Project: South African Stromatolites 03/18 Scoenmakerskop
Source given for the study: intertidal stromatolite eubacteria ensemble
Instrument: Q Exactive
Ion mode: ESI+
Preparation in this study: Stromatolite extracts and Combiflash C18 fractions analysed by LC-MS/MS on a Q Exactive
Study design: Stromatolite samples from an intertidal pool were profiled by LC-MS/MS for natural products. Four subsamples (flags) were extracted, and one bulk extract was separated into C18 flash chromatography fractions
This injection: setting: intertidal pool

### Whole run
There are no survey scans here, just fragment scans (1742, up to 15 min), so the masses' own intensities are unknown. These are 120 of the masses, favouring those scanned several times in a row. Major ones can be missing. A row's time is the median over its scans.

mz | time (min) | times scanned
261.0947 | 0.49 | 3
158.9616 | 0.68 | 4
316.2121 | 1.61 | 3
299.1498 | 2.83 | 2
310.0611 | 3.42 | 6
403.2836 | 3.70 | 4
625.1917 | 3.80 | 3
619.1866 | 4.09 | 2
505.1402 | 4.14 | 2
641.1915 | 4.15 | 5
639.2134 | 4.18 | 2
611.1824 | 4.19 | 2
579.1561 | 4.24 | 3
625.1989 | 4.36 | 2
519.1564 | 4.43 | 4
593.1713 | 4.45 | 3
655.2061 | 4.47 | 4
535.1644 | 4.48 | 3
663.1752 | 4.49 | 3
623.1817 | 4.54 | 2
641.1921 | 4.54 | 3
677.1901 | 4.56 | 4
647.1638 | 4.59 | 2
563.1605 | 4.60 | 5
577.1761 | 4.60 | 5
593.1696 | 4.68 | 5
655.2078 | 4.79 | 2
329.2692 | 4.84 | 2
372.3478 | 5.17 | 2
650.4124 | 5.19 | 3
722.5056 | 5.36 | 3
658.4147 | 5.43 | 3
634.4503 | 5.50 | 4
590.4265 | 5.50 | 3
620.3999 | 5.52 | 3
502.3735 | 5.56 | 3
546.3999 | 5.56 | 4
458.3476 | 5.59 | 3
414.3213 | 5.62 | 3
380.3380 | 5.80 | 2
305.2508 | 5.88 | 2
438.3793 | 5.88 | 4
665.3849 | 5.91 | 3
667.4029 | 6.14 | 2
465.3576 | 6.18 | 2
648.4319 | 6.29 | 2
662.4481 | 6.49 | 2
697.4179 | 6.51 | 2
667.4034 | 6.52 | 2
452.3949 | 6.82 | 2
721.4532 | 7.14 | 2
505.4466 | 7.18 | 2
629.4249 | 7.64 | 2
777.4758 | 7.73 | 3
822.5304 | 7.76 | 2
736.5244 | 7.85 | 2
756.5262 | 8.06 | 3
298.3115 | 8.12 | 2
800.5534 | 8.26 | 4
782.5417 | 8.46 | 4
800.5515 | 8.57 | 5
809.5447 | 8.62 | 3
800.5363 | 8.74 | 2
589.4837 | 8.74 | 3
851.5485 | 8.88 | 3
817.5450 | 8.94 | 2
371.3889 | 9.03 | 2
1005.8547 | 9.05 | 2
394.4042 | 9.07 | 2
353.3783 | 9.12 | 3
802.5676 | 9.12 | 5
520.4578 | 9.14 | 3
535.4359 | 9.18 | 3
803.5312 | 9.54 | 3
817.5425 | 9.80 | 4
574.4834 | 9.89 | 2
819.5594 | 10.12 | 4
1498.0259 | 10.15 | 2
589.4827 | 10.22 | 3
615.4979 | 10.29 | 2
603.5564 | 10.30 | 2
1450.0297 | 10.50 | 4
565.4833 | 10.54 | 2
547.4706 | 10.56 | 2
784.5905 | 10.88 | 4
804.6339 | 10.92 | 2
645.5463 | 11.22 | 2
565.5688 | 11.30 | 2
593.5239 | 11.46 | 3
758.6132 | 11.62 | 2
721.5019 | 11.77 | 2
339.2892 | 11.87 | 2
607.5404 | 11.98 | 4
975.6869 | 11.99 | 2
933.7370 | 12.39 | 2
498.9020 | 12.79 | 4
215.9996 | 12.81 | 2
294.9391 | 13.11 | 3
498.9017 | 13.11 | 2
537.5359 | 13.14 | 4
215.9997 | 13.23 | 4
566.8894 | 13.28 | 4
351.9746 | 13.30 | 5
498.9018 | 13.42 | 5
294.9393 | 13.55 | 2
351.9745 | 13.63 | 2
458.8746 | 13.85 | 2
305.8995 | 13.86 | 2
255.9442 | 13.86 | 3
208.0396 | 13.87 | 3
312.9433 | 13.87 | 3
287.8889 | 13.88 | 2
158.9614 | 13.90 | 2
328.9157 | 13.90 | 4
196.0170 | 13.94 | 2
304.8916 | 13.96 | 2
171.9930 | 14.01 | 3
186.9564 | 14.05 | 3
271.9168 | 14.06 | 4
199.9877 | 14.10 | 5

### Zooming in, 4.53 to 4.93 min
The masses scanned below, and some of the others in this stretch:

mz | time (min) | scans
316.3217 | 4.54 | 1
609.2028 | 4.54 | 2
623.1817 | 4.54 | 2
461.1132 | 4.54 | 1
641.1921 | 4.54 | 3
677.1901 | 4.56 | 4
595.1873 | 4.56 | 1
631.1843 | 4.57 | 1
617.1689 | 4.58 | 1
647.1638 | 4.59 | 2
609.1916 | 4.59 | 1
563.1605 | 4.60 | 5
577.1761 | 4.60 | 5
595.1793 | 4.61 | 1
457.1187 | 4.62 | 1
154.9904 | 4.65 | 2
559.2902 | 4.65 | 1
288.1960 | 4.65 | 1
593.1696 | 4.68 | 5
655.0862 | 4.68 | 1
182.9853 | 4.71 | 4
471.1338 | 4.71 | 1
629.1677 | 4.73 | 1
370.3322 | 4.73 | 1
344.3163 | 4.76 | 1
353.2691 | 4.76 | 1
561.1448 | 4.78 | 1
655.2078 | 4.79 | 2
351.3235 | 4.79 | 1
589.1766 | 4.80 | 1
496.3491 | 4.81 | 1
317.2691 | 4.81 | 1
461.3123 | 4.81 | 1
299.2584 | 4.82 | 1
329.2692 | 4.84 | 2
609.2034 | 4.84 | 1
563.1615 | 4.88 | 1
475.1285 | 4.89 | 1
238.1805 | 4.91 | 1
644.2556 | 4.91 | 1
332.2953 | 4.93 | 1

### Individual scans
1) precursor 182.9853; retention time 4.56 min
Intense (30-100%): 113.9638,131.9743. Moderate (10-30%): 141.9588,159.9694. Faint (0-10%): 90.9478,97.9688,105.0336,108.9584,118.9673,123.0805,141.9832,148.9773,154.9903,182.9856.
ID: Likely inorganic or metal-containing ion. Confidence 0.80.

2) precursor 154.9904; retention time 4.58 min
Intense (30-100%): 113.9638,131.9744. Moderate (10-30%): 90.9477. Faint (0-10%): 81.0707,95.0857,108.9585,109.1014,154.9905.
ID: Likely iron adduct ion: FeC4H7N2O+. Confidence 0.92.

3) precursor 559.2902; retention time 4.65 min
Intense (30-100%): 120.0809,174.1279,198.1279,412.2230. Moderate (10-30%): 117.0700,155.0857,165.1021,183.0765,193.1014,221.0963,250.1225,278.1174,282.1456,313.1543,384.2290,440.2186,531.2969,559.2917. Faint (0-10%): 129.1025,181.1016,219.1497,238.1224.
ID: Precursor loses CO to 531.2969. Fragments with one fitting formula: 174.1279 C12H16N+, 155.0857 C12H11+, 129.1025 C6H13N2O+, 120.0809 C8H10N+, 117.0700 C9H9+. Commonly read as 120.0809 (phenylalanine immonium), though other structures fit.

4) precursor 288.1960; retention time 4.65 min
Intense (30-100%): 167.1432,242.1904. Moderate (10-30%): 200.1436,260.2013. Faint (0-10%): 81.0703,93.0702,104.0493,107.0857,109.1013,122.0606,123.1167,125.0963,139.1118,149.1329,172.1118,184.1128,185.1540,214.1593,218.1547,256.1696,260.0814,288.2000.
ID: Ion formula C18H26NO2+; adduct and structure open. Confidence 0.99.
Assigned peaks: 125.0963: C8H13O+ | 167.1432: C11H19O+ | 185.1540: C11H21O2+ | 200.1436: C14H18N+ (C4H8O2 lost) | 214.1593: C15H20N+ (C3H6O2 lost) | 242.1904: C17H24N+ (CH2O2 lost) | 260.2013: C17H26NO+ (CO lost)

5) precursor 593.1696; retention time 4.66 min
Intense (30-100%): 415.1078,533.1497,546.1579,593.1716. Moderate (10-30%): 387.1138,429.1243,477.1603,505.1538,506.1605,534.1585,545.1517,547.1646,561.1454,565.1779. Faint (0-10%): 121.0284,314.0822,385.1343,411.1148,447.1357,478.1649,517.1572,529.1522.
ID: Ion formula probably C37H25N2O6+. This scan alone may not settle the call. Confidence 0.72.
Assigned peaks: 121.0284: C7H5O2+ | 314.0822: C20H12NO3+ | 385.1343: C27H17N2O+ | 387.1138: C26H15N2O2+ | 411.1148: C28H15N2O2+ | 415.1078: C27H15N2O3+ | 429.1243: C28H17N2O3+ | 447.1357: C28H19N2O4+ | 477.1603: C33H21N2O2+ | 505.1538: C34H21N2O3+ (C3H4O3 lost) | 517.1572: C35H21N2O3+ (C2H4O3 lost) | 533.1497: C35H21N2O4+ (C2H4O2 lost) | 534.1585: C35H22N2O4+• | 545.1517: C36H21N2O4+ (CH4O2 lost) | 546.1579: C36H22N2O4+• | 547.1646: C36H23N2O4+ (CH2O2 lost) | 561.1454: C36H21N2O5+ (CH4O lost) | 565.1779: C36H25N2O5+ (CO lost) | 593.1716: precursor

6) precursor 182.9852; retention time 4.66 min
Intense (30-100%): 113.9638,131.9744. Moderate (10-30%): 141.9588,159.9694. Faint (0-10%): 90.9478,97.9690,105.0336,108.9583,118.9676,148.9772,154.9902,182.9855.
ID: Likely inorganic or metal-containing ion. Confidence 0.80.

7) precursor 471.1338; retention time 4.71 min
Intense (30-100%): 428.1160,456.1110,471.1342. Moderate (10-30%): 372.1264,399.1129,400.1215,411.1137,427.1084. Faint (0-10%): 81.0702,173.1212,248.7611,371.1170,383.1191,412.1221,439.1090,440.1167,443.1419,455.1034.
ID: Precursor loses C2H4O2 to 411.1137. Formula candidates: C30H19N2O4+ 0.36; C17H27O15+ 0.30; C22H23N4O6S+ 0.13.

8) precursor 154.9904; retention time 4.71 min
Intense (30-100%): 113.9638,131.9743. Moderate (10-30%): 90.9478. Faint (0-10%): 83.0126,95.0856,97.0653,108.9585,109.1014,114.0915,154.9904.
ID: Likely iron adduct ion: FeC4H7N2O+. Confidence 0.92.

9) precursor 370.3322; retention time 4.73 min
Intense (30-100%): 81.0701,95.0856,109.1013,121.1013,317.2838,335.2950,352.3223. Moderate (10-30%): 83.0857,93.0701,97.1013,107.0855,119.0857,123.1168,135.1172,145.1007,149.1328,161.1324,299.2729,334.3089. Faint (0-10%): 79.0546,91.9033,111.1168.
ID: Ion formula C22H44NO3+; adduct and structure open. Confidence 0.99.
Assigned peaks: 79.0546: C6H7+ | 81.0701: C6H9+ | 83.0857: C6H11+ | 93.0701: C7H9+ | 95.0856: C7H11+ | 97.1013: C7H13+ | 107.0855: C8H11+ | 109.1013: C8H13+ | 111.1168: C8H15+ | 119.0857: C9H11+ | 121.1013: C9H13+ | 123.1168: C9H15+ | 135.1172: C10H15+ | 145.1007: C11H13+ | 149.1328: C11H17+ | 161.1324: C12H17+ | 299.2729: C22H35+ | 317.2838: C22H37O+ (2 H2O + NH3 lost) | 335.2950: C22H39O2+ (H2O + NH3 lost) | 352.3223: C22H42NO2+ (H2O lost)

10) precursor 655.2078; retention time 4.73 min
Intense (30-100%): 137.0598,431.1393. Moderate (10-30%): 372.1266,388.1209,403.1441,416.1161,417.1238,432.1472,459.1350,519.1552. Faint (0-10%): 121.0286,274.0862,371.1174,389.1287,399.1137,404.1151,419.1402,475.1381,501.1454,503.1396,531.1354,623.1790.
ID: Ion formula probably C39H31N2O8+. Confidence 0.57.
Assigned peaks: 121.0286: C7H5O2+ | 137.0598: C8H9O2+ | 274.0862: C18H12NO2+ | 371.1174: C26H15N2O+ | 372.1266: C26H16N2O+• | 388.1209: C26H16N2O2+• | 389.1287: C26H17N2O2+ | 399.1137: C27H15N2O2+ | 403.1441: C27H19N2O2+ | 416.1161: C27H16N2O3+• | 417.1238: C27H17N2O3+ | 419.1402: C27H19N2O3+ | 431.1393: C28H19N2O3+ | 432.1472: C28H20N2O3+• | 459.1350: C29H19N2O4+ | 475.1381: C27H23O8+ | 519.1552: C31H23N2O6+

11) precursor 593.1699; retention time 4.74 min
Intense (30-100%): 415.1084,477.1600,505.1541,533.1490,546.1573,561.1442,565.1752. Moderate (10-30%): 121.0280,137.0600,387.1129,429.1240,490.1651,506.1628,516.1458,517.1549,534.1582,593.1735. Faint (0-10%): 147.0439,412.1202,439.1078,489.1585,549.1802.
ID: Ion formula probably C37H25N2O6+. Confidence 0.77.
Assigned peaks: 121.0280: C7H5O2+ | 137.0600: C8H9O2+ | 147.0439: C9H7O2+ | 387.1129: C26H15N2O2+ | 415.1084: C27H15N2O3+ | 429.1240: C28H17N2O3+ | 439.1078: C29H15N2O3+ | 477.1600: C33H21N2O2+ | 489.1585: C34H21N2O2+ | 505.1541: C34H21N2O3+ (C3H4O3 lost) | 506.1628: C34H22N2O3+• | 516.1458: C32H22NO6+ (C5H3N lost) | 517.1549: C35H21N2O3+ (C2H4O3 lost) | 533.1490: C35H21N2O4+ (C2H4O2 lost) | 534.1582: C35H22N2O4+• | 546.1573: C36H22N2O4+• | 549.1802: C36H25N2O4+ (CO2 lost) | 561.1442: C36H21N2O5+ (CH4O lost) | 565.1752: C36H25N2O5+ (CO lost) | 593.1735: precursor

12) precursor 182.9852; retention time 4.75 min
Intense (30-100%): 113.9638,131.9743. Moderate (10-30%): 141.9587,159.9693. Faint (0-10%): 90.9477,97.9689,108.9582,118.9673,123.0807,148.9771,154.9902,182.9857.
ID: Likely inorganic or metal-containing ion. Confidence 0.80.

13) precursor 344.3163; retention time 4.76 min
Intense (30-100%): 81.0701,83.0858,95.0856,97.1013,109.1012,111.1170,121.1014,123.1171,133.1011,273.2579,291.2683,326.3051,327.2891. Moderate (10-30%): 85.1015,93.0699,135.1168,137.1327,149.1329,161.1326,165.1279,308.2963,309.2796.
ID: Ion formula C20H42NO3+; adduct and structure open. Confidence 0.99.
Assigned peaks: 81.0701: C6H9+ | 83.0858: C6H11+ | 85.1015: C6H13+ | 93.0699: C7H9+ | 95.0856: C7H11+ | 97.1013: C7H13+ | 109.1012: C8H13+ | 111.1170: C8H15+ | 121.1014: C9H13+ | 123.1171: C9H15+ | 133.1011: C10H13+ | 135.1168: C10H15+ | 137.1327: C10H17+ | 149.1329: C11H17+ | 161.1326: C12H17+ | 165.1279: C11H17O+ | 273.2579: C20H33+ | 291.2683: C20H35O+ (2 H2O + NH3 lost) | 308.2963: C20H38NO+ (2 H2O lost) | 309.2796: C20H37O2+ (H2O + NH3 lost) | 326.3051: C20H40NO2+ (H2O lost) | 327.2891: C20H39O3+ (NH3 lost)

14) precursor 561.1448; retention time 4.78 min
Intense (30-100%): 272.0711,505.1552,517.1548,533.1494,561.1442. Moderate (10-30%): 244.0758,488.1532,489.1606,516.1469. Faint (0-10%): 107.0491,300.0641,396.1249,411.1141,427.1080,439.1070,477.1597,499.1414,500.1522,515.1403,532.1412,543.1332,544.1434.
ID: Precursor loses CO to 533.1494, CO2 to 517.1548. Formula candidates: C36H21N2O5+ 0.30.

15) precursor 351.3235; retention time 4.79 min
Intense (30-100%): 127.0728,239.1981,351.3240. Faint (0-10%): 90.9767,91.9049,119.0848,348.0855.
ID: C19H39N6+; most likely C19H38N6 as [M+H]+. No structure assigned. Confidence 0.84.
Assigned peaks: 239.1981: C11H23N6+ | 351.3240: precursor
Chance of each structure for C19H38N6 [M+H]+: CC(C)(C)CC(C)(C)Nc1nc(N)nc(NC(C)(C)CC(C)(C)C)n1 (in silico): 0.16 | 2-N,4-N-bis(2-ethylhexyl)-1,3,5-triazine-2,4,6-triamine, CCCCC(CC)CNc1nc(N)nc(NCC(CC)CCCC)n1: 0.03 | not listed: 0.81

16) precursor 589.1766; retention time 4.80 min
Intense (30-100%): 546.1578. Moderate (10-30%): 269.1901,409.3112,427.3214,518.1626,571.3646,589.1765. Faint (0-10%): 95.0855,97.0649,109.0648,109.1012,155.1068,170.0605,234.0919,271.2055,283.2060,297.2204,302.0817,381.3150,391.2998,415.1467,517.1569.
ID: Fragments with one fitting formula: 109.1012 C8H13+, 109.0648 C7H9O+, 97.0649 C6H9O+.

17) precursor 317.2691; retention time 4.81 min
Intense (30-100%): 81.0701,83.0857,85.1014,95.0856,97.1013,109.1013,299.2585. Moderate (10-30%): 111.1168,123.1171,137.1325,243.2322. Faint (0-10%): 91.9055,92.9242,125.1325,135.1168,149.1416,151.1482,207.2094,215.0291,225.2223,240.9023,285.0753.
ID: [M+H]+ of MG 15:0, C18H36O4. Confidence 0.97.
Assigned peaks: 81.0701: C6H9+ | 83.0857: C6H11+ | 85.1014: C6H13+ | 95.0856: C7H11+ | 97.1013: C7H13+ | 109.1013: C8H13+ | 111.1168: C8H15+ | 123.1171: C9H15+ | 125.1325: C9H17+ | 137.1325: C10H17+ | 151.1482: C11H19+ | 243.2322: C15H31O2+ (C3H6O2 lost) | 299.2585: C18H35O3+ (H2O lost)

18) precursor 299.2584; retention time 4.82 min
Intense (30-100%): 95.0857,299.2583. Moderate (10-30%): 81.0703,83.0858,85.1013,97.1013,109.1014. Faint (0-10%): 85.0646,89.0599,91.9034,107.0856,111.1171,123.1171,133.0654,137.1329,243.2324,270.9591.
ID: Appears at about the same time as scan 17, and the two masses fit one molecule, C18H36O4, as [M+H]+ there and [M+H-H2O]+ here. The ion is then C18H35O3+.
Assigned peaks: 81.0703: C6H9+ | 83.0858: C6H11+ | 85.0646: C5H9O+ | 85.1013: C6H13+ | 95.0857: C7H11+ | 97.1013: C7H13+ | 107.0856: C8H11+ | 109.1014: C8H13+ | 111.1171: C8H15+ | 123.1171: C9H15+ | 137.1329: C10H17+ | 243.2324: C15H31O2+ (C3H4O lost) | 299.2583: precursor

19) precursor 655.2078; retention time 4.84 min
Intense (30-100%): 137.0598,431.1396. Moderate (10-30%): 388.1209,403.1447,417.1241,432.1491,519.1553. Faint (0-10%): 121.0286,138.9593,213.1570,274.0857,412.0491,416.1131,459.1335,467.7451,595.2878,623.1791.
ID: Ion formula probably C39H31N2O8+. Confidence 0.57.
Assigned peaks: 121.0286: C7H5O2+ | 137.0598: C8H9O2+ | 274.0857: C18H12NO2+ | 388.1209: C26H16N2O2+• | 403.1447: C27H19N2O2+ | 416.1131: C24H18NO6+ | 417.1241: C27H17N2O3+ | 431.1396: C28H19N2O3+ | 459.1335: C29H19N2O4+ | 519.1553: C31H23N2O6+

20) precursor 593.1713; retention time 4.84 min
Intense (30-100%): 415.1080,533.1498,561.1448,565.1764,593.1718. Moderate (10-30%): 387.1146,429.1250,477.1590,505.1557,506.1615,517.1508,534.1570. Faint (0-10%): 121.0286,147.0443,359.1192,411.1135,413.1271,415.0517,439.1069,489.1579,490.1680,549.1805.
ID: Ion formula probably C37H25N2O6+. Confidence 0.77.
Assigned peaks: 121.0286: C7H5O2+ | 147.0443: C9H7O2+ | 359.1192: C25H15N2O+ | 387.1146: C26H15N2O2+ | 411.1135: C28H15N2O2+ | 415.1080: C27H15N2O3+ | 429.1250: C28H17N2O3+ | 439.1069: C29H15N2O3+ | 477.1590: C33H21N2O2+ | 505.1557: C34H21N2O3+ (C3H4O3 lost) | 533.1498: C35H21N2O4+ (C2H4O2 lost) | 534.1570: C35H22N2O4+• | 549.1805: C36H25N2O4+ (CO2 lost) | 561.1448: C36H21N2O5+ (CH4O lost) | 565.1764: C36H25N2O5+ (CO lost) | 593.1718: precursor

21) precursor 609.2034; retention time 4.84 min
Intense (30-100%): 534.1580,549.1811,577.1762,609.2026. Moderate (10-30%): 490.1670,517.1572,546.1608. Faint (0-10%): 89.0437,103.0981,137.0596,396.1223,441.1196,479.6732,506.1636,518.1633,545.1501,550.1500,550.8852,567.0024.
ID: Tentatively COC(c1ccc(O)cc1)C1(OC)C(=O)C(=C2C(=O)C(=Cc3ccc(O)cc3)c3[nH]c4ccccc4c32)c2c1[nH]c1ccccc21 (C38H28N2O6, [M+H]+). Confidence 0.67.
Assigned peaks: 137.0596: C8H9O2+ | 490.1670: C31H24NO5+ | 517.1572: C35H21N2O3+ (C3H8O3 lost) | 534.1580: C35H22N2O4+• | 545.1501: C36H21N2O4+ | 549.1811: C36H25N2O4+ (C2H4O2 lost) | 577.1762: C37H25N2O5+ (CH4O lost) | 609.2026: precursor
Chance of each structure for C38H28N2O6 [M+H]+: COC(c1ccc(O)cc1)C1(OC)C(=O)C(=C2C(=O)C(=Cc3ccc(O)cc3)c3[nH]c4ccccc4c32)c2c1[nH]c1ccccc21: 0.67 | not listed: 0.33

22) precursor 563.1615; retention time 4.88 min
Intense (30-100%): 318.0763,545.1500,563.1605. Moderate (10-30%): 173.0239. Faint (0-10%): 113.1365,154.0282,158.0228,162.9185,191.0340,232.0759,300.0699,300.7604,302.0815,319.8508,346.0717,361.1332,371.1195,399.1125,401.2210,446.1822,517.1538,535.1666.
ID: Ion formula probably C36H23N2O5+. Confidence 0.57.
Assigned peaks: 191.0340: C10H7O4+ | 232.0759: C16H10NO+ | 318.0763: C19H12NO4+ | 346.0717: C20H12NO5+ | 535.1666: C35H23N2O4+ (CO lost) | 545.1500: C36H21N2O4+ (H2O lost) | 563.1605: precursor

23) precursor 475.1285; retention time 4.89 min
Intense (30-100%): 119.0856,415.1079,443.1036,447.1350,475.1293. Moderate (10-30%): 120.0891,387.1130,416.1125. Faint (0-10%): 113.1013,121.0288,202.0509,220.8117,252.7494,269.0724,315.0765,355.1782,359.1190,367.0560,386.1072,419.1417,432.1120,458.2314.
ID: Precursor loses CH4O to 443.1036, C2H4O2 to 415.1079. Fragments with one fitting formula: 119.0856 C9H11+. Formula candidates: C21H23N4O7S+ 0.19.

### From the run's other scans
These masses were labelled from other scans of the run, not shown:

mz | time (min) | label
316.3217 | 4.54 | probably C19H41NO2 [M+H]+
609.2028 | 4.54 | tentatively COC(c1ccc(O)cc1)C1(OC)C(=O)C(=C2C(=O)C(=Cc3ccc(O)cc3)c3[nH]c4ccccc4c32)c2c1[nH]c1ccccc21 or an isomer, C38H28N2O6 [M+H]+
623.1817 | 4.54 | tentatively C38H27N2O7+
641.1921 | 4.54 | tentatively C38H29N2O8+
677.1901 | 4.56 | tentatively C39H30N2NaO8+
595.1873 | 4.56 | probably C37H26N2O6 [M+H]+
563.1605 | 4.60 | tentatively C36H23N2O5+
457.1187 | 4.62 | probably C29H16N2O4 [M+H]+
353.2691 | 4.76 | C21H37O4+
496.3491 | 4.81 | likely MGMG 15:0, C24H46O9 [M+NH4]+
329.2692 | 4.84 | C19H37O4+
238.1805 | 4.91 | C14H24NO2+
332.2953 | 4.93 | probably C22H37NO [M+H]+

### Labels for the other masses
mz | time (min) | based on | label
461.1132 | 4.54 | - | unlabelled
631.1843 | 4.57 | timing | probably [M+Na]+ of the molecule that gives 609.2028 (C38H28N2O6)
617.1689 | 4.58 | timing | probably [M+Na]+ of the molecule that gives 595.1873 (C37H26N2O6)
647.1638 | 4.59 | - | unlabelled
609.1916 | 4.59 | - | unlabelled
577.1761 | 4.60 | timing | probably [M+H-H2O]+ of the molecule that gives 595.1873 (C37H26N2O6)
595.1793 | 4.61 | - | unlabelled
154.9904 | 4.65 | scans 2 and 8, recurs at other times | probably an iron adduct ion (perhaps background, or a peak's tail)
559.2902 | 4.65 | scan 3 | unlabelled
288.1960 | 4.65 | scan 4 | C18H26NO2+
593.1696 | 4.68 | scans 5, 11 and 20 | tentatively C37H25N2O6+
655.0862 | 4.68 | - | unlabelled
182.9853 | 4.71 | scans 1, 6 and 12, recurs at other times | probably an inorganic or metal-containing ion (perhaps background, or a peak's tail)
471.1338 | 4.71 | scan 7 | unlabelled
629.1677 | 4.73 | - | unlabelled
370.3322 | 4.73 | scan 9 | C22H44NO3+
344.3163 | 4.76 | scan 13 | C20H42NO3+
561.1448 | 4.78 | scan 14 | unlabelled
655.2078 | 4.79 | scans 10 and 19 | tentatively C39H31N2O8+
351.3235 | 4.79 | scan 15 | probably C19H38N6 [M+H]+
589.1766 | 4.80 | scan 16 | unlabelled
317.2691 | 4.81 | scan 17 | MG 15:0, C18H36O4 [M+H]+
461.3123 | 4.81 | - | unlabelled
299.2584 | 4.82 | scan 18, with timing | probably [M+H-H2O]+ of the molecule that gives 317.2691 (MG 15:0)
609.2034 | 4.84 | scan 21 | tentatively COC(c1ccc(O)cc1)C1(OC)C(=O)C(=C2C(=O)C(=Cc3ccc(O)cc3)c3[nH]c4ccccc4c32)c2c1[nH]c1ccccc21, C38H28N2O6 [M+H]+
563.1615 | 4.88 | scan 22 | tentatively C36H23N2O5+
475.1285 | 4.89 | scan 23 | unlabelled
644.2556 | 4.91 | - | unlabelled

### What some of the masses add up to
- At 4.54 min, 2 masses probably come from one molecule, tentatively COC(c1ccc(O)cc1)C1(OC)C(=O)C(=C2C(=O)C(=Cc3ccc(O)cc3)c3[nH]c4ccccc4c32)c2c1[nH]c1ccccc21 or an isomer (C38H28N2O6): 609.2028 [M+H]+ and 631.1843 [M+Na]+.
- At 4.56 min, 3 masses probably come from one molecule, C37H26N2O6: 595.1873 [M+H]+, 617.1689 [M+Na]+ and 577.1761 [M+H-H2O]+.
- At 4.81 min, 2 masses probably come from one molecule, MG 15:0 (C18H36O4): 317.2691 [M+H]+ and 299.2584 [M+H-H2O]+.